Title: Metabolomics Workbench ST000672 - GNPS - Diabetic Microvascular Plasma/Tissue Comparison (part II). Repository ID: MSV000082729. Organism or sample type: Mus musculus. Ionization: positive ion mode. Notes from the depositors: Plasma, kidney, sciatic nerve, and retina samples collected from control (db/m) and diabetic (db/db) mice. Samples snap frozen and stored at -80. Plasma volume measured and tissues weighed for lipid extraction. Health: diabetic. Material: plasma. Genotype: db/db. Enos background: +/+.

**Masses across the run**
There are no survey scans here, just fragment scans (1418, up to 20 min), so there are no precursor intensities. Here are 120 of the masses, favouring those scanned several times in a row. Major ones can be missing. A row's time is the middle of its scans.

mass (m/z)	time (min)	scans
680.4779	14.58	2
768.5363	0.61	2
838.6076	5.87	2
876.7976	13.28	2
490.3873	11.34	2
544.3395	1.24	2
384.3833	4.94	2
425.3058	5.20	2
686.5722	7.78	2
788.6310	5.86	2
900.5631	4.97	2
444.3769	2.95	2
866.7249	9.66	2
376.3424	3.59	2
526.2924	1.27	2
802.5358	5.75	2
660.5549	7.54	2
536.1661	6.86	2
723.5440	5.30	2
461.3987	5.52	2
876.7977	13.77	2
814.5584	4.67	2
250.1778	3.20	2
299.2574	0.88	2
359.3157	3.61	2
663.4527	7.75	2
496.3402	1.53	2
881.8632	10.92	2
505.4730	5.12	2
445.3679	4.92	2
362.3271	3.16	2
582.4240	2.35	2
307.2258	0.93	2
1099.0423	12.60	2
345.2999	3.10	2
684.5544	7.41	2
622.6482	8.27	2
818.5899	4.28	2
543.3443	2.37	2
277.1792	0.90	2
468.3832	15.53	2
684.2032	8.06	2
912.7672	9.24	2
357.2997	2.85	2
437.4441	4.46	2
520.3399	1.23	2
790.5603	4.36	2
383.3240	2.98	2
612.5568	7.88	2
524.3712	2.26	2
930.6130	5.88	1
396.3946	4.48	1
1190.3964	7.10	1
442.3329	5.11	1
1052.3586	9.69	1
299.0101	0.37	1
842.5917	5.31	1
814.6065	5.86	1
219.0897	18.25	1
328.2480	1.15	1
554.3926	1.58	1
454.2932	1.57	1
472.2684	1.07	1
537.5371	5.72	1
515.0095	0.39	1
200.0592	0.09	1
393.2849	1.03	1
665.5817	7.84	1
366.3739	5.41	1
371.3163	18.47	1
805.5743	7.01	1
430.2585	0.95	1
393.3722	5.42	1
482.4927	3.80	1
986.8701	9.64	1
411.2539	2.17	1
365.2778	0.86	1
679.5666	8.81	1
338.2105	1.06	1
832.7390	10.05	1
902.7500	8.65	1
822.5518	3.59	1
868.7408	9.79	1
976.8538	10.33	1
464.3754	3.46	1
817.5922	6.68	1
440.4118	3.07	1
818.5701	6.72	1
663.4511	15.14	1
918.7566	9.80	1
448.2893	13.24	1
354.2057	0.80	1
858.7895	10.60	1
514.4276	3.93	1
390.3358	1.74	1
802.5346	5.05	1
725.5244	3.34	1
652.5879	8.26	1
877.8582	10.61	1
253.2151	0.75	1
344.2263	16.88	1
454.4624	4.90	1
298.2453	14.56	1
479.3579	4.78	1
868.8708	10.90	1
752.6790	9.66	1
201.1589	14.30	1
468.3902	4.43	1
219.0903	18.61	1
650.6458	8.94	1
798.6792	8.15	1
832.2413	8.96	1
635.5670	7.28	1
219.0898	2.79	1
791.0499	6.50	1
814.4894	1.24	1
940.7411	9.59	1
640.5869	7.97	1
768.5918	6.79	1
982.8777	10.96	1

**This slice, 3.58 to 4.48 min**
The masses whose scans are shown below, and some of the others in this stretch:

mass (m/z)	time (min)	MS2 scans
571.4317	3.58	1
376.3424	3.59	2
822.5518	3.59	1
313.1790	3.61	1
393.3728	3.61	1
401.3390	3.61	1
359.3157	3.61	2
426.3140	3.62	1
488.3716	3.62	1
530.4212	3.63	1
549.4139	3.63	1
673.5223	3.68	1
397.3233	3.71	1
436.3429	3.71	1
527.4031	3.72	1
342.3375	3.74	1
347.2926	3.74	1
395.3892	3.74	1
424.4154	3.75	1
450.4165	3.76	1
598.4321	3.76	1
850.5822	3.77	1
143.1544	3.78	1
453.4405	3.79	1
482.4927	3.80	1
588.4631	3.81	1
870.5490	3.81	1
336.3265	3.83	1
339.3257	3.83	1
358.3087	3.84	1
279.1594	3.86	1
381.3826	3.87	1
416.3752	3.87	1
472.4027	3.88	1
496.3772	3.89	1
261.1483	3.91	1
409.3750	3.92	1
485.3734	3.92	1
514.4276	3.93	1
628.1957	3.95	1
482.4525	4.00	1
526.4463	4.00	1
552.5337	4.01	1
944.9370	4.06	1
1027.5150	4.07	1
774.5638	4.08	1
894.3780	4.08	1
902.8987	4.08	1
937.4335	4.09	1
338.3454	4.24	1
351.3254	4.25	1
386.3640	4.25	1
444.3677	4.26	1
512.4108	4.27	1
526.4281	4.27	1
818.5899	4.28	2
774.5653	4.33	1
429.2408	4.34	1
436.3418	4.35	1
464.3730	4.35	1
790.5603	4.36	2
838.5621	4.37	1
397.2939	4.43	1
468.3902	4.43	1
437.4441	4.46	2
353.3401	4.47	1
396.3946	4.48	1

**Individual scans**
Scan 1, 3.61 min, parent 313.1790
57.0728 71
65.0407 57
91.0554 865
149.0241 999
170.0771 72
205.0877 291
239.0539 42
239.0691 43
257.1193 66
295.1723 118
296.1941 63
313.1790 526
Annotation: Likely formula C20H24O3 ([M+H]+, ion C20H25O3+). Confidence 0.78.
Assigned peaks:
m/z 313.1790 C20H25O3+ (precursor)
m/z 257.1193 C16H17O3+
m/z 205.0877 C12H13O3+
m/z 149.0241 C8H5O3+
m/z 91.0554 C7H7+

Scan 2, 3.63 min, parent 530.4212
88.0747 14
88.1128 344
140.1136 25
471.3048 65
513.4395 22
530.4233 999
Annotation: Fragments with one fitting formula: 88.1128 C5H14N+. Formula candidates: C33H56NO4+, score 0.13.

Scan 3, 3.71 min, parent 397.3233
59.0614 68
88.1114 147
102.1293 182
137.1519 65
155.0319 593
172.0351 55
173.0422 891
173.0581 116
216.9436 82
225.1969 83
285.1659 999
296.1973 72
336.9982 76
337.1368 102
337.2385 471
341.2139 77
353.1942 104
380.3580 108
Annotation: Fragments with one fitting formula: 88.1114 C5H14N+, 59.0614 C2H7N2+.

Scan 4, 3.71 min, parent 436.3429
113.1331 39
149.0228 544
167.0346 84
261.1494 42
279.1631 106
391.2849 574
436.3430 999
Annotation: Likely formula C26H42O4 ([M+NH4]+, ion C26H46NO4+). Confidence 0.94.
Assigned peaks:
m/z 436.3430 C26H46NO4+ (precursor)
m/z 391.2849 C24H39O4+
m/z 167.0346 C8H7O4+
m/z 149.0228 C8H5O3+
m/z 113.1331 C8H17+

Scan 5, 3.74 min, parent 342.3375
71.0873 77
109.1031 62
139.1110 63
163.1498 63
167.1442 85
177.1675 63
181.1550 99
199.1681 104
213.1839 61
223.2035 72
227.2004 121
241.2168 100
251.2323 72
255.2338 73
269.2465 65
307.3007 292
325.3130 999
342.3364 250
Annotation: Best ion formula, uncertain: C21H44NO2+. This scan alone may not settle the call. Confidence 0.78.
Assigned peaks:
m/z 342.3364 C21H44NO2+ (precursor)
m/z 325.3130 C21H41O2+
m/z 307.3007 C21H39O+
m/z 255.2338 C16H31O2+
m/z 241.2168 C15H29O2+
m/z 227.2004 C14H27O2+
m/z 167.1442 C11H19O+

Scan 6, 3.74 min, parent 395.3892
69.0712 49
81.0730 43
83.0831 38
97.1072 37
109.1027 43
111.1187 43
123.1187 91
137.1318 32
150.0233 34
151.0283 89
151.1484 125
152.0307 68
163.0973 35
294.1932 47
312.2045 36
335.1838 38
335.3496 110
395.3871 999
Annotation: Fragments with one fitting formula: 151.1484 C11H19+.

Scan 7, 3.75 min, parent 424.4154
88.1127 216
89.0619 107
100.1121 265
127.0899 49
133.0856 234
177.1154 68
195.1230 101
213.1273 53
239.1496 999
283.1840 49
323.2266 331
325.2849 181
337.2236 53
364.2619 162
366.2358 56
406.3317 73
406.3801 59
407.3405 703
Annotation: Fragments with one fitting formula: 100.1121 C6H14N+, 88.1127 C5H14N+.

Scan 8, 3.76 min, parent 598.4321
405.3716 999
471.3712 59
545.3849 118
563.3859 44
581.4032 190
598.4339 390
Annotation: Likely formula C33H56O8 ([M+NH4]+, ion C33H60NO8+). Confidence 0.93.
Candidates for C33H56O8 [M+NH4]+, with the chance of each:
CCCCCCCCCCCCCCCCCCCCCc1cc(O)cc(OC2OC(C(=O)O)C(O)C(O)C2O)c1 (in silico), p=0.21
something else, p=0.79
Assigned peaks:
m/z 598.4339 C33H60NO8+ (precursor)
m/z 581.4032 C33H57O8+
m/z 545.3849 C33H53O6+
m/z 471.3712 C27H51O6+
m/z 405.3716 C27H49O2+

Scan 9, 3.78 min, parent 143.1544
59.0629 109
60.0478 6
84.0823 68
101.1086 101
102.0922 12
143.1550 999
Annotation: Likely formula C8H18N2 ([M+H]+, ion C8H19N2+).

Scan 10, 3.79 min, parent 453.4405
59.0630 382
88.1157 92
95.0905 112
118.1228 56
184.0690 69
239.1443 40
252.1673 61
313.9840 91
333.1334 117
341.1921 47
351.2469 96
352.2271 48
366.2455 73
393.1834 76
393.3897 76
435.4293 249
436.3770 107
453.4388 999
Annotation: Precursor loses H2O to 435.4293. Fragments with one fitting formula: 118.1228 C6H16NO+.

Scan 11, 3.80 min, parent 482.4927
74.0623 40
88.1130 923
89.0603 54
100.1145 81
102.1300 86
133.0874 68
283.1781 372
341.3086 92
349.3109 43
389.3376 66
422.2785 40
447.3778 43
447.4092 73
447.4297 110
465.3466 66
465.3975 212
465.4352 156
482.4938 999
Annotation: Fragments with one fitting formula: 89.0603 C4H9O2+, 88.1130 C5H14N+.

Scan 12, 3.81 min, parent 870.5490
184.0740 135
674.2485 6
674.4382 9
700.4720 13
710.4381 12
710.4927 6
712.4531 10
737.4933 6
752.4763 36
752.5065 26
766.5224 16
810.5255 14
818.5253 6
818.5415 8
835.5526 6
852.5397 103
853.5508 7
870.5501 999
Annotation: Best ion formula, uncertain: C46H81NO12P+. Confidence 0.84.
Assigned peaks:
m/z 870.5501 C46H81NO12P+ (precursor)
m/z 852.5397 C46H79NO11P+
m/z 810.5255 C44H77NO10P+
m/z 766.5224 C39H77NO11P+
m/z 737.4933 C45H70O6P+
m/z 710.4927 C43H69NO5P+
m/z 184.0740 C5H15NO4P+

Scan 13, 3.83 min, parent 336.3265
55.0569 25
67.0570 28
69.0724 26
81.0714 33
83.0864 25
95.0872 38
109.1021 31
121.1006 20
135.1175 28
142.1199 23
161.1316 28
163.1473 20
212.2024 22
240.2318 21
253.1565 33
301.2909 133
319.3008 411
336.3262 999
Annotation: Best ion formula, uncertain: C22H42NO+. Confidence 0.80.
Assigned peaks:
m/z 336.3262 C22H42NO+ (precursor)
m/z 319.3008 C22H39O+
m/z 301.2909 C22H37+
m/z 240.2318 C15H30NO+
m/z 212.2024 C13H26NO+
m/z 135.1175 C10H15+
m/z 121.1006 C9H13+
m/z 109.1021 C8H13+
m/z 83.0864 C6H11+

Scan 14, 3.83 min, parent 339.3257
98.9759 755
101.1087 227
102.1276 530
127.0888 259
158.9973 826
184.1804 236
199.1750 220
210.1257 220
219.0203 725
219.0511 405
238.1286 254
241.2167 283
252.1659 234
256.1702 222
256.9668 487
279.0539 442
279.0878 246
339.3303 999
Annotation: Fragments with one fitting formula: 102.1276 C6H16N+.

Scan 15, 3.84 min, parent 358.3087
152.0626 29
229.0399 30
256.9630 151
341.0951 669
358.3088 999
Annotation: The ion is C22H41NNaO+. This ion alone may not settle the call.

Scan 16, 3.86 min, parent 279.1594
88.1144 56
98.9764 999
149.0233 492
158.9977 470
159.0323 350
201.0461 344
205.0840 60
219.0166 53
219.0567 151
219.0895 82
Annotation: Probably not a sample metabolite as such: calcium adduct ion, CaC10H27N2O4+. Confidence 0.73.

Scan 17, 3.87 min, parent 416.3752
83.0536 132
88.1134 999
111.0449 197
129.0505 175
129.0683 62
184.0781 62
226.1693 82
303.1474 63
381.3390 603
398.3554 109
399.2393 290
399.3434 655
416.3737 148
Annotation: Precursor loses H2O + NH3 to 381.3390. Fragments with one fitting formula: 111.0449 C6H7O2+.

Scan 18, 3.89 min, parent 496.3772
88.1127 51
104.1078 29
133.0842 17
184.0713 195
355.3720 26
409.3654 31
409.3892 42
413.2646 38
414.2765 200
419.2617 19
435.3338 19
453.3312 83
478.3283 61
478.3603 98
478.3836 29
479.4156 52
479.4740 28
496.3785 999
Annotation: Best ion formula, uncertain: C25H55NO6P+.

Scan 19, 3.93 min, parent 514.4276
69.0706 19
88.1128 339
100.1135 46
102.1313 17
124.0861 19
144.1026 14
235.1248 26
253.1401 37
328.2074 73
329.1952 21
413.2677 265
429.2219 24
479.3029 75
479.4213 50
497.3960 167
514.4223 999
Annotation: Fragments with one fitting formula: 88.1128 C5H14N+, 69.0706 C5H9+.

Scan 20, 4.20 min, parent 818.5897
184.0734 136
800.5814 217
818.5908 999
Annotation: Best ion formula, uncertain: C44H85NO10P+. This scan alone may not settle the call. Confidence 0.82.
Assigned peaks:
m/z 818.5908 C44H85NO10P+ (precursor)
m/z 800.5814 C44H83NO9P+
m/z 184.0734 C5H15NO4P+

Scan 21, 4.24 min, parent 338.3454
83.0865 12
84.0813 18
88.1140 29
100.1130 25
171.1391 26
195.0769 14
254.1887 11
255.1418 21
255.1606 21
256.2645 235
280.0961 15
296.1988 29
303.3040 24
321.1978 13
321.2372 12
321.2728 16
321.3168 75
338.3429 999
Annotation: Fragments with one fitting formula: 100.1130 C6H14N+, 84.0813 C5H10N+, 83.0865 C6H11+.

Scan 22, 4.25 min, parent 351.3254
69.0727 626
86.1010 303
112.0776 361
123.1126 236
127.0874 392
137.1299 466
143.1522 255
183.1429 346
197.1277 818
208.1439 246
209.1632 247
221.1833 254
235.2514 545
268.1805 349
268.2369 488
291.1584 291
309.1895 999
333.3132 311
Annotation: Fragments with one fitting formula: 127.0874 C6H11N2O+.

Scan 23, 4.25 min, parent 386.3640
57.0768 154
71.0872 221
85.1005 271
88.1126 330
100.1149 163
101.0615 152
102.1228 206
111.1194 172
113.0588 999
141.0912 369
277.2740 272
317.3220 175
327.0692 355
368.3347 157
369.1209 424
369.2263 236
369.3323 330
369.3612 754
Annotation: Best ion formula, uncertain: C23H48NO3+.

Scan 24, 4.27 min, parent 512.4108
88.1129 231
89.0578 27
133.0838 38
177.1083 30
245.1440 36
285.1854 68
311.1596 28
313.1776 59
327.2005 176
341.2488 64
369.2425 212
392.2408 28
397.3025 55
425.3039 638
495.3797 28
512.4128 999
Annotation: Formula candidates: C33H54NO3+, score 0.72. Top candidate: [M+H]+ of C33H53NO3. Under C33H54NO3+: peaks explained: 425.3039 C28H41O3+, 369.2425 C24H33O3+, 341.2488 C23H33O2+, 285.1854 C19H25O2+, 88.1129 C5H14N+.

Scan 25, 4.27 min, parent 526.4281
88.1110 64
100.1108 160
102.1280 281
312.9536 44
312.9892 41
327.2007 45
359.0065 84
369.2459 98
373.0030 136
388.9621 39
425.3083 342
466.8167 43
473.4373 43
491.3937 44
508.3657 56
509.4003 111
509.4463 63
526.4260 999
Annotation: Precursor loses H2O + NH3 to 491.3937. Fragments with one fitting formula: 102.1280 C6H16N+.

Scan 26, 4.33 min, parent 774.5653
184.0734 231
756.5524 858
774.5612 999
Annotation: Likely the lipid PC 34:2;O (C42H80NO9P, [M+H]+). Confidence 0.75.
Assigned peaks:
m/z 774.5612 C42H81NO9P+ (precursor)
m/z 756.5524 C42H79NO8P+
m/z 184.0734 C5H15NO4P+

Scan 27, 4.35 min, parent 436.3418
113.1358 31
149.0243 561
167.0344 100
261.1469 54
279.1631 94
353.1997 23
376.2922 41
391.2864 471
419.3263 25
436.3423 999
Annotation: Likely formula C26H42O4 ([M+NH4]+, ion C26H46NO4+). Confidence 0.94.
Assigned peaks:
m/z 436.3423 C26H46NO4+ (precursor)
m/z 391.2864 C24H39O4+
m/z 167.0344 C8H7O4+
m/z 149.0243 C8H5O3+

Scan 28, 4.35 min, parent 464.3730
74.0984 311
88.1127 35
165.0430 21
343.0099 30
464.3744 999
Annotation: Best ion formula, uncertain: C28H50NO4+. This scan alone may not settle the call.

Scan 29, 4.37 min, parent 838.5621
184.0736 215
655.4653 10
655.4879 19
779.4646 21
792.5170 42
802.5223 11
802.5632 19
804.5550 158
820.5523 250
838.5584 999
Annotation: A weak lead: PC 38:6;O2, C46H80NO10P, [M+H]+. This scan alone may not settle the call. Confidence 0.57.
Assigned peaks:
m/z 838.5584 C46H81NO10P+ (precursor)
m/z 820.5523 C46H79NO9P+
m/z 792.5170 C44H75NO9P+
m/z 655.4879 C41H68O4P+
m/z 184.0736 C5H15NO4P+

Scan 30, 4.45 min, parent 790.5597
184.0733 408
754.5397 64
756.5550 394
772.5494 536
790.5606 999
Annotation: Best ion formula, uncertain: C42H81NO10P+. Confidence 0.69.
Assigned peaks:
m/z 790.5606 C42H81NO10P+ (precursor)
m/z 772.5494 C42H79NO9P+
m/z 754.5397 C42H77NO8P+
m/z 184.0733 C5H15NO4P+

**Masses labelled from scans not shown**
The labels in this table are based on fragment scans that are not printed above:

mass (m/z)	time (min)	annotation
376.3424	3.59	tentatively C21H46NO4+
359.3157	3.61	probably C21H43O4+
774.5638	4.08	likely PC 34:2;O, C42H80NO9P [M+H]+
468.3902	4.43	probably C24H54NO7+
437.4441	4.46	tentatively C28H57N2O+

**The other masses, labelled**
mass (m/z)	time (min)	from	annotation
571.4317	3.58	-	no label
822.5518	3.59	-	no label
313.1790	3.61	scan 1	probably C20H24O3 [M+H]+
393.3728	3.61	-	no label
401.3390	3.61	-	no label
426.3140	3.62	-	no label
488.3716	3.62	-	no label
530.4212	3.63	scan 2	no label
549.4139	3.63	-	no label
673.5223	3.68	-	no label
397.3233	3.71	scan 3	no label
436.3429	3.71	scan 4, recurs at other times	probably C26H42O4 [M+NH4]+ (perhaps background, or a peak's tail)
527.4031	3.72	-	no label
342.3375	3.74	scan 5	tentatively C21H44NO2+
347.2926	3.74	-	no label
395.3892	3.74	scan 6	no label
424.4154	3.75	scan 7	no label
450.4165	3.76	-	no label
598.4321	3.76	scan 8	probably C33H56O8 [M+NH4]+
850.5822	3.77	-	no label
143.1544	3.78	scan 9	probably C8H18N2 [M+H]+
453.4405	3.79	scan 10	no label
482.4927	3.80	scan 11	no label
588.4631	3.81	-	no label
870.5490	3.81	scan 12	tentatively C46H81NO12P+
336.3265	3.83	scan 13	tentatively C22H42NO+
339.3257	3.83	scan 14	no label
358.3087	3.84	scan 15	probably C22H41NNaO+
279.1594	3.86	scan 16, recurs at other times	probably a calcium adduct ion (perhaps background, or a peak's tail)
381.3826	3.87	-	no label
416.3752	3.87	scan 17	no label
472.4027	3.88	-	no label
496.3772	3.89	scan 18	tentatively C25H55NO6P+
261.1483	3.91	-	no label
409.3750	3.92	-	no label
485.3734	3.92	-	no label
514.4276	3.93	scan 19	no label
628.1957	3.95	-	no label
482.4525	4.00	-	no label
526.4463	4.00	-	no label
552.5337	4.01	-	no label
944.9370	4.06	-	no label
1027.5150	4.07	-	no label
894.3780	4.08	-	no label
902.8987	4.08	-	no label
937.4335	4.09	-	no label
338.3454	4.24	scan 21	no label
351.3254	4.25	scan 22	no label
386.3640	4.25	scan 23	tentatively C23H48NO3+
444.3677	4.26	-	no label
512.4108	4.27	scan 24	no label
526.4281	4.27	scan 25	no label
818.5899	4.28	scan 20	tentatively C44H85NO10P+
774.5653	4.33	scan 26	likely PC 34:2;O, C42H80NO9P [M+H]+
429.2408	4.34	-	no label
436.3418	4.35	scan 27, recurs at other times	probably C26H42O4 [M+NH4]+ (perhaps background, or a peak's tail)
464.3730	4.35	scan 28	tentatively C28H50NO4+
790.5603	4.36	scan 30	tentatively C42H81NO10P+
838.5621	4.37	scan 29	tentatively PC 38:6;O2, C46H80NO10P [M+H]+
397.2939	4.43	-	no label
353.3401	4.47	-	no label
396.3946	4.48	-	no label